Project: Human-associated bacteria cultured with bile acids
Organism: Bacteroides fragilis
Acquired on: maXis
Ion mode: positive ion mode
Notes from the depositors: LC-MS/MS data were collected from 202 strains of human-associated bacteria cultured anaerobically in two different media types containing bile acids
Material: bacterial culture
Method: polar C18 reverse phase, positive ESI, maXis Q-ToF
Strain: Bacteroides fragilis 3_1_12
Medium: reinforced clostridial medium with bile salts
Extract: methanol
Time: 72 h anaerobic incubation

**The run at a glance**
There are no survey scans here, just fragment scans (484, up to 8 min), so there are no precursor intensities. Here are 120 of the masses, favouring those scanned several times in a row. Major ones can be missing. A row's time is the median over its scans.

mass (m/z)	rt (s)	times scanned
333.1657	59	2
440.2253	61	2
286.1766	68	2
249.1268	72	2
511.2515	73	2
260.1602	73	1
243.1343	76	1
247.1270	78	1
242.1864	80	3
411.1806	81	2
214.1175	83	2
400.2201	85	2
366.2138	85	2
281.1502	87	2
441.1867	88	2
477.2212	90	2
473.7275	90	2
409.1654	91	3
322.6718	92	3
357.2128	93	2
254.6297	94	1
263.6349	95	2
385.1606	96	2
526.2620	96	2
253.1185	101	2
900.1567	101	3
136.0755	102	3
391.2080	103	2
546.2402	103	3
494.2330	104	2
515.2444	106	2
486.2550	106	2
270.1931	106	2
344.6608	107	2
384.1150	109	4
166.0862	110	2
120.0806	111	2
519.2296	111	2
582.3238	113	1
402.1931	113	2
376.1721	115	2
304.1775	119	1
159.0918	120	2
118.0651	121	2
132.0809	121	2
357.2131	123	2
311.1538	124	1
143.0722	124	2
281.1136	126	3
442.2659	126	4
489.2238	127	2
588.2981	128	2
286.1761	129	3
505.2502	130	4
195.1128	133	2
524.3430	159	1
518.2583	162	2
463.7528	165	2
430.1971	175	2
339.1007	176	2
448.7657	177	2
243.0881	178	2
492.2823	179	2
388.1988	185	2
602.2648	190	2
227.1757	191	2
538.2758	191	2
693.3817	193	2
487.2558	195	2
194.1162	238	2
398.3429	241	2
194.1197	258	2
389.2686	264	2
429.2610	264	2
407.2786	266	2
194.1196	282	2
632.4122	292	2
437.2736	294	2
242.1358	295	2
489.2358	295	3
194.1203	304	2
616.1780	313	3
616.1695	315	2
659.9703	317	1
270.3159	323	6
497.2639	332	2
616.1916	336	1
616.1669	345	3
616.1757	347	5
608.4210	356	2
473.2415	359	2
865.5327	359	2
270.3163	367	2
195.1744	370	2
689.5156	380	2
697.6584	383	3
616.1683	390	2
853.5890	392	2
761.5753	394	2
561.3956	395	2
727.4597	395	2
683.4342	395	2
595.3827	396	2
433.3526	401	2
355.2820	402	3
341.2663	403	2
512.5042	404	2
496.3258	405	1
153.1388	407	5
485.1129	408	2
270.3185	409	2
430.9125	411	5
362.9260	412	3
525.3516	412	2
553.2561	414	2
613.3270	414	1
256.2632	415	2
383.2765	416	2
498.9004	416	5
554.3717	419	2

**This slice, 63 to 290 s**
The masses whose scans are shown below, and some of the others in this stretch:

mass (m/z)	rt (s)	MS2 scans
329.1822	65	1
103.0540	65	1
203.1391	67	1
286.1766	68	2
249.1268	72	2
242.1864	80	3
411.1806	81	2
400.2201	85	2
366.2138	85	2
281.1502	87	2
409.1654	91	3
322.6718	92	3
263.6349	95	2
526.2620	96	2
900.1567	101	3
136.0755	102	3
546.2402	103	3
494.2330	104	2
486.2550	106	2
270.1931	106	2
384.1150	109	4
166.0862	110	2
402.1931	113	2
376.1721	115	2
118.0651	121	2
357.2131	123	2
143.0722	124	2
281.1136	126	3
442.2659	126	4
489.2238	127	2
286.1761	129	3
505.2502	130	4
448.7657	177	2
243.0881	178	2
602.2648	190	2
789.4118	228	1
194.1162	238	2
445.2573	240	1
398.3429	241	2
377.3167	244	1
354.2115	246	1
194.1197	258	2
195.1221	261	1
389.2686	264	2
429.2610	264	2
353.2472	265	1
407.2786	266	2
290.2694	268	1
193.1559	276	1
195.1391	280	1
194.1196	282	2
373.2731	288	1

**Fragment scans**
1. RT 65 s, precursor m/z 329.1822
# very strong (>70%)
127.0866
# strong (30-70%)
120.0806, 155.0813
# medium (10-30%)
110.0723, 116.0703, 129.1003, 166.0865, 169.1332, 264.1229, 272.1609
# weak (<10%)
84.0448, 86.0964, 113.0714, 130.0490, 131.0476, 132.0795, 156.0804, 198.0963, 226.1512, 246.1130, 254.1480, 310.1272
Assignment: Likely formula C14H24N4O5 ([M+H]+, ion C14H25N4O5+). Estimated probability 0.92.
Peak formulas, by exact mass:
  m/z 84.0448 C4H6NO+
  m/z 86.0964 C5H12N+
  m/z 113.0714 C5H9N2O+
  m/z 116.0703 C5H10NO2+
  m/z 120.0806 C8H10N+
  m/z 127.0866 C6H11N2O+
  m/z 130.0490 C5H8NO3+
  m/z 155.0813 C7H11N2O2+
  m/z 156.0804 C11H10N+
  m/z 166.0865 C9H12NO2+
  m/z 169.1332 C9H17N2O+
  m/z 272.1609 C12H22N3O4+

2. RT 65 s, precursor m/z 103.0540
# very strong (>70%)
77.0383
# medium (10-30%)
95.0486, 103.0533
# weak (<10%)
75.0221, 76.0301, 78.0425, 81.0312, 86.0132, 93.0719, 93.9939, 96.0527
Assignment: The ion is C8H7+. Estimated probability 0.99.
Peak formulas, by exact mass:
  m/z 77.0383 C6H5+
  m/z 103.0533 C8H7+ precursor

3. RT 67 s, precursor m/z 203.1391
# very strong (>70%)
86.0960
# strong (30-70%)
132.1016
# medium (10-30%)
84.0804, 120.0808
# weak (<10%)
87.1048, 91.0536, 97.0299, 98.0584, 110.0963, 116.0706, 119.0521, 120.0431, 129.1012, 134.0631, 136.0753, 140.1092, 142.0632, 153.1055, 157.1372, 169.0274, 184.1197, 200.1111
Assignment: Likely formula C9H18N2O3 ([M+H]+, ion C9H19N2O3+). Estimated probability 0.91. Likely class: Carboxylic acids and derivatives.
Chance of each structure for C9H18N2O3 [M+H]+:
  Ala-Leu, CC(C)CC(NC(=O)C(C)N)C(=O)O: 0.50
  Ala-Ile, CCC(C)C(NC(=O)C(C)N)C(=O)O: 0.10
  none of these: 0.40
Peak formulas, by exact mass:
  m/z 84.0804 C5H10N+
  m/z 86.0960 C5H12N+
  m/z 91.0536 C7H7+
  m/z 120.0808 C8H10N+
  m/z 132.1016 C6H14NO2+
  m/z 136.0753 C8H10NO+

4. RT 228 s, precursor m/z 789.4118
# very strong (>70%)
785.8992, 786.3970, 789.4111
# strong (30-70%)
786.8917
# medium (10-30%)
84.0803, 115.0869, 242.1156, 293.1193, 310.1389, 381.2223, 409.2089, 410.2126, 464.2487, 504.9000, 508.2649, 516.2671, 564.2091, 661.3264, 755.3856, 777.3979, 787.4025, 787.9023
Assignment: Small ions: 115.0869 C5H11N2O+, 84.0803 C5H10N+.

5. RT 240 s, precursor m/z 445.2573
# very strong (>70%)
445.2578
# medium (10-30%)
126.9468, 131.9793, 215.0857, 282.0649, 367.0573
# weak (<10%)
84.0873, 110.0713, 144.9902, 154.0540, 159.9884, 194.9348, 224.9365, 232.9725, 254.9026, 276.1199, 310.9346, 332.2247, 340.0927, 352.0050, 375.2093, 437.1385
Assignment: Best ion formula, uncertain: C24H38NaO6+. Another ion of the same compound would help confirm this.

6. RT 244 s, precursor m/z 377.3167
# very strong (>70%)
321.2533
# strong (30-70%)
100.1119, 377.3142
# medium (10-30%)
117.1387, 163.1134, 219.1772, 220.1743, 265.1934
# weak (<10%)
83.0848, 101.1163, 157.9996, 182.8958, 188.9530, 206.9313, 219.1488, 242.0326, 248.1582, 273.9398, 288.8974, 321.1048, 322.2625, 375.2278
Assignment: The ion is C23H41N2O2+. A better scan would help confirm this. Estimated probability 0.94.
Chance of each structure for C23H40N2O2 [M+H]+:
  CC(C)(C)c1cc(CCC(=O)NCCCCCCN)cc(C(C)(C)C)c1O: 0.17
  CCCCCC(N)NC(=O)CCc1cc(C(C)(C)C)c(O)c(C(C)(C)C)c1: 0.03
  none of these: 0.80
Peak formulas, by exact mass:
  m/z 83.0848 C6H11+
  m/z 100.1119 C6H14N+
  m/z 117.1387 C6H17N2+
  m/z 219.1488 C13H19N2O+
  m/z 321.2533 C19H33N2O2+
  m/z 377.3142 C23H41N2O2+ precursor

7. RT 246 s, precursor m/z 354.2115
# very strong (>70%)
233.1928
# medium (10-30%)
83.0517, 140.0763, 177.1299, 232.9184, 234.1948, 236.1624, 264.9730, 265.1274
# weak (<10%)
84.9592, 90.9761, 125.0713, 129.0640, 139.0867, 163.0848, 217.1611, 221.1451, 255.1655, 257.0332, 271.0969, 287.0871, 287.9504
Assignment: Best ion formula, uncertain: C19H32NO3S+. A better scan would help confirm this. Estimated probability 0.75.
Peak formulas, by exact mass:
  m/z 177.1299 C9H21OS+
  m/z 217.1611 C12H25OS+
  m/z 233.1928 C13H29OS+

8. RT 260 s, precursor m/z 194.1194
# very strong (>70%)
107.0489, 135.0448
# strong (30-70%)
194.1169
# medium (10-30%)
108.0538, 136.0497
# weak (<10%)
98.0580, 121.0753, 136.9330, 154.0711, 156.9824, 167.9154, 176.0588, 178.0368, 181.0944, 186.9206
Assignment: Neutral losses: C3H9N to 135.0448.

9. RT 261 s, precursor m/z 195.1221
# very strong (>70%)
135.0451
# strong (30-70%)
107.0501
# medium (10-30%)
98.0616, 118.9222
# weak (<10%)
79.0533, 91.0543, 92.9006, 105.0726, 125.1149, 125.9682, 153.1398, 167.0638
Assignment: Small ions: 91.0543 C7H7+.

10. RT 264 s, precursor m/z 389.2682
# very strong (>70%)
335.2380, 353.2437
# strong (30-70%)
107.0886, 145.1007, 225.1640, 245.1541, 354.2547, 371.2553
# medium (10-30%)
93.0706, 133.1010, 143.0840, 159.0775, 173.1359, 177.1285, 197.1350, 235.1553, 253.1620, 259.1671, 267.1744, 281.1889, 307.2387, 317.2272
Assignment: Likely formula C24H36O4 ([M+H]+, ion C24H37O4+).

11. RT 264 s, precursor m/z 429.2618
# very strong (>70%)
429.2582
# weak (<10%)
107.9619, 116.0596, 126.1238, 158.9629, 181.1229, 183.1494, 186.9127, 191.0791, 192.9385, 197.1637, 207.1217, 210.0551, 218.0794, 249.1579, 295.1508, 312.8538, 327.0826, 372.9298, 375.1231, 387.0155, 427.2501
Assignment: The ion is C24H38NaO5+. A better scan would help confirm this.

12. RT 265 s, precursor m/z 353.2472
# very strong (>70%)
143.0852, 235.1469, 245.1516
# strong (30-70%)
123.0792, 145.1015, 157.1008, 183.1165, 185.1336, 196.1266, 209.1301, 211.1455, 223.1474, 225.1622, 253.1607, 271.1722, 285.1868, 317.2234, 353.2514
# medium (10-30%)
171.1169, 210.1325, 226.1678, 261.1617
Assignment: Appears at about the same time as scan 10, and together they fit one molecule, C24H36O4, as [M+H]+ there and [M+H-2H2O]+ here. That would make the ion C24H33O2+.

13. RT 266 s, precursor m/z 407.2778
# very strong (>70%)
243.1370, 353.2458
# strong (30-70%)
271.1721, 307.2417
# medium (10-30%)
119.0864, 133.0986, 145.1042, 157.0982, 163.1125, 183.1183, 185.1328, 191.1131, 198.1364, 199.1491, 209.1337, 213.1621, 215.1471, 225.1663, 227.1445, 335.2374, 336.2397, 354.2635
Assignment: Best ion formula, uncertain: C24H39O5+. Much of the strong signal is not assigned to this ion.

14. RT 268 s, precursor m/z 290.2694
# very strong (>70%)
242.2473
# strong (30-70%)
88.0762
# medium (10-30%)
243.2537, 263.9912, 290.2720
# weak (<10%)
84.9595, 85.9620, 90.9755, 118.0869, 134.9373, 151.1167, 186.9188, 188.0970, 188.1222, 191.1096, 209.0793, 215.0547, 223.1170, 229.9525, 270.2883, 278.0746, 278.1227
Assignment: Likely formula C16H35NO3 ([M+H]+, ion C16H36NO3+). Estimated probability 0.77.
Peak formulas, by exact mass:
  m/z 88.0762 C4H10NO+
  m/z 118.0869 C5H12NO2+
  m/z 242.2473 C15H32NO+
  m/z 290.2720 C16H36NO3+ precursor

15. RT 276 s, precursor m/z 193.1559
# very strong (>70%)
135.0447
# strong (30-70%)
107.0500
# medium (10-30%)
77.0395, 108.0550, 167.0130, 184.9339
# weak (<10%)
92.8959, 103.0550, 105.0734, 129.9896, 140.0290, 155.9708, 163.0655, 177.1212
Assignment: Unknown.

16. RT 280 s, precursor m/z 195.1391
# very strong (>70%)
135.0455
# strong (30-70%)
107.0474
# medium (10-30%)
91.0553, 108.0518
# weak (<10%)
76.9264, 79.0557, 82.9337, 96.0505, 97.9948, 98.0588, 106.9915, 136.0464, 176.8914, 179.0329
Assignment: Best ion formula, uncertain: C12H19O2+. A better scan would help confirm this. Much of the strong signal is not assigned to this ion.

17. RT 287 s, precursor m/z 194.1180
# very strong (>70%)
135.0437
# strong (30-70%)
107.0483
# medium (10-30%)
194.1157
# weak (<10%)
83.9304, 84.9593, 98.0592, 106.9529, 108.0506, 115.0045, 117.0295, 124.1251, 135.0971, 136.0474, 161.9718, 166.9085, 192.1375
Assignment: The ion is C11H16NO2+. A better scan would help confirm this. Estimated probability 0.97.
Peak formulas, by exact mass:
  m/z 98.0592 C5H8NO+
  m/z 107.0483 C7H7O+
  m/z 135.0437 C8H7O2+
  m/z 194.1157 C11H16NO2+ precursor

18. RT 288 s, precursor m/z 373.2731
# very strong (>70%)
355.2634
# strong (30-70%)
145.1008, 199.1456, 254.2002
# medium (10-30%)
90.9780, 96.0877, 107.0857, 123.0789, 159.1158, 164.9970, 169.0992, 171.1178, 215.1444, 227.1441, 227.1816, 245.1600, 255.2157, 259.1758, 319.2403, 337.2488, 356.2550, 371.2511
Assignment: The ion is C24H37O3+. Much of the strong signal is not assigned to this ion.

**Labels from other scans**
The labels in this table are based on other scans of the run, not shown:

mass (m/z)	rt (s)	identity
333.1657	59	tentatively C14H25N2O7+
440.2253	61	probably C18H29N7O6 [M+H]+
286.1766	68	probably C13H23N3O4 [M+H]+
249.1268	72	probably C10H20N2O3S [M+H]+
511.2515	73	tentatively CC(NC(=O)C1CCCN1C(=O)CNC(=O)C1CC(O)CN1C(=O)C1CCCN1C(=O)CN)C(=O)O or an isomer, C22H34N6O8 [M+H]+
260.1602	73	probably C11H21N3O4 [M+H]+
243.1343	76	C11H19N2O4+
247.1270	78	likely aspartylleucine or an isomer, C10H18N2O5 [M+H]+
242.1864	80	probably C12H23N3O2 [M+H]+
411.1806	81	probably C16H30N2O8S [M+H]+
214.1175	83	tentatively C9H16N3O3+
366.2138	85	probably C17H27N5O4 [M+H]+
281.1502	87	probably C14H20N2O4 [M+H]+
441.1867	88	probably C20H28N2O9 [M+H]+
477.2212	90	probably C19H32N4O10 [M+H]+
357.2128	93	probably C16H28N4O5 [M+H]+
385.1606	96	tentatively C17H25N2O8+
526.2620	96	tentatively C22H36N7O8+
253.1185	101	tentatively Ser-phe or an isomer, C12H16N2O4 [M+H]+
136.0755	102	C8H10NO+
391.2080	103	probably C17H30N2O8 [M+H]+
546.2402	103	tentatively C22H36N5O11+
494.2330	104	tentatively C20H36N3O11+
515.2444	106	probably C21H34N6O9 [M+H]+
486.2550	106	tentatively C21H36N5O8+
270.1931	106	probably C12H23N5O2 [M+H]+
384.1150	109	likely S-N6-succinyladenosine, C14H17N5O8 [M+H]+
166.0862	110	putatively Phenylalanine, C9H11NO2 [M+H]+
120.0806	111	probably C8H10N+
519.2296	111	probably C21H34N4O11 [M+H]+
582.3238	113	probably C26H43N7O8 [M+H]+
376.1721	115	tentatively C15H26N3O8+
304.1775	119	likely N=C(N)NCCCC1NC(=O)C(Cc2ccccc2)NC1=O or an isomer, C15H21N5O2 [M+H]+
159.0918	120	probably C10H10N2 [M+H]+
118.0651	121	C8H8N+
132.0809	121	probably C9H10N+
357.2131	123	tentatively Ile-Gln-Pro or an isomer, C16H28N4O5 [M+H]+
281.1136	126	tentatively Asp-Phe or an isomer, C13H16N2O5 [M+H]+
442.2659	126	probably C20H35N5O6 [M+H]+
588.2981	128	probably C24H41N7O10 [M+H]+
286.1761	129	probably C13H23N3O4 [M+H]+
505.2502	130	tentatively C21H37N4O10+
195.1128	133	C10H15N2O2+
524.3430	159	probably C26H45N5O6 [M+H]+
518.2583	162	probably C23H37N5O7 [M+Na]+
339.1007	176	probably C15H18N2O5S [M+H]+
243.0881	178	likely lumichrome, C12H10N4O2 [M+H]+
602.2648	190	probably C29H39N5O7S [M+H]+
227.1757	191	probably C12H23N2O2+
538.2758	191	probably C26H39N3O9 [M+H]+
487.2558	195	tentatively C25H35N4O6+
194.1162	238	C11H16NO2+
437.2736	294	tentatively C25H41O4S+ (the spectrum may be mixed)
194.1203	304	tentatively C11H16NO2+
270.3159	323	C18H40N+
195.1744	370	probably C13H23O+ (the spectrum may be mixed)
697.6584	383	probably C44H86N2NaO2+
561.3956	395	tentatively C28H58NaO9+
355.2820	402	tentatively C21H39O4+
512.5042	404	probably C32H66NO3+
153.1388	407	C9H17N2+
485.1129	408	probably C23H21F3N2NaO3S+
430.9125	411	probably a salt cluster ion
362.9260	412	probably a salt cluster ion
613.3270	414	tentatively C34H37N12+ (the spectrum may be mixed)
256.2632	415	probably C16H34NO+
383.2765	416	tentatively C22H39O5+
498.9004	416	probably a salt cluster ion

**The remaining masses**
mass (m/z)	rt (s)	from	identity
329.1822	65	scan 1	probably C14H24N4O5 [M+H]+
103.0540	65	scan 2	C8H7+
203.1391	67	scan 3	probably C9H18N2O3 [M+H]+
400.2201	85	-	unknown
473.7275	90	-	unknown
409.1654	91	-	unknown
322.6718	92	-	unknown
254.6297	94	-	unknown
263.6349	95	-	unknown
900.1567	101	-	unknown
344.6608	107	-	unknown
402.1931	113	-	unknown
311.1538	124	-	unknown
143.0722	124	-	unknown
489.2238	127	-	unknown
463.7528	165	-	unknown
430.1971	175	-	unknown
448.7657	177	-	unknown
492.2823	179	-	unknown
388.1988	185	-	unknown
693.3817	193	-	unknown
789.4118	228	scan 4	unknown
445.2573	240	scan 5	tentatively C24H38NaO6+
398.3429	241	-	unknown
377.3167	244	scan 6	probably C23H41N2O2+
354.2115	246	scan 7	tentatively C19H32NO3S+
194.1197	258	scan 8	unknown
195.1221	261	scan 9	unknown
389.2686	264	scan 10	probably C24H36O4 [M+H]+
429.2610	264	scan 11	probably C24H38NaO5+
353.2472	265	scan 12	probably C24H33O2+
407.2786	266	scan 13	tentatively C24H39O5+ (the spectrum may be mixed)
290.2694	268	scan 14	probably C16H35NO3 [M+H]+
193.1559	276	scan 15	unknown
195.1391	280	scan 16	tentatively C12H19O2+ (the spectrum may be mixed)
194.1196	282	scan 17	probably C11H16NO2+
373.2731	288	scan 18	probably C24H37O3+ (the spectrum may be mixed)
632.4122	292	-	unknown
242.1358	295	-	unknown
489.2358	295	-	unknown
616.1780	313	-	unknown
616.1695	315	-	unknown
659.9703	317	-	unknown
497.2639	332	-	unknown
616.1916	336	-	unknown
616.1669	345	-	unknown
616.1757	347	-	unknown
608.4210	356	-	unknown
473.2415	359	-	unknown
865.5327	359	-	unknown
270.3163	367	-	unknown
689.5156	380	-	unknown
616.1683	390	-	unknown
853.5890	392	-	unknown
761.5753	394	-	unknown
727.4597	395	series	likely an ethoxylated polymer, one of a series 44.026 Da apart in neutral mass
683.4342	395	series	likely an ethoxylated polymer, one of a series 44.026 Da apart in neutral mass
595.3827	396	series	likely an ethoxylated polymer, one of a series 44.026 Da apart in neutral mass
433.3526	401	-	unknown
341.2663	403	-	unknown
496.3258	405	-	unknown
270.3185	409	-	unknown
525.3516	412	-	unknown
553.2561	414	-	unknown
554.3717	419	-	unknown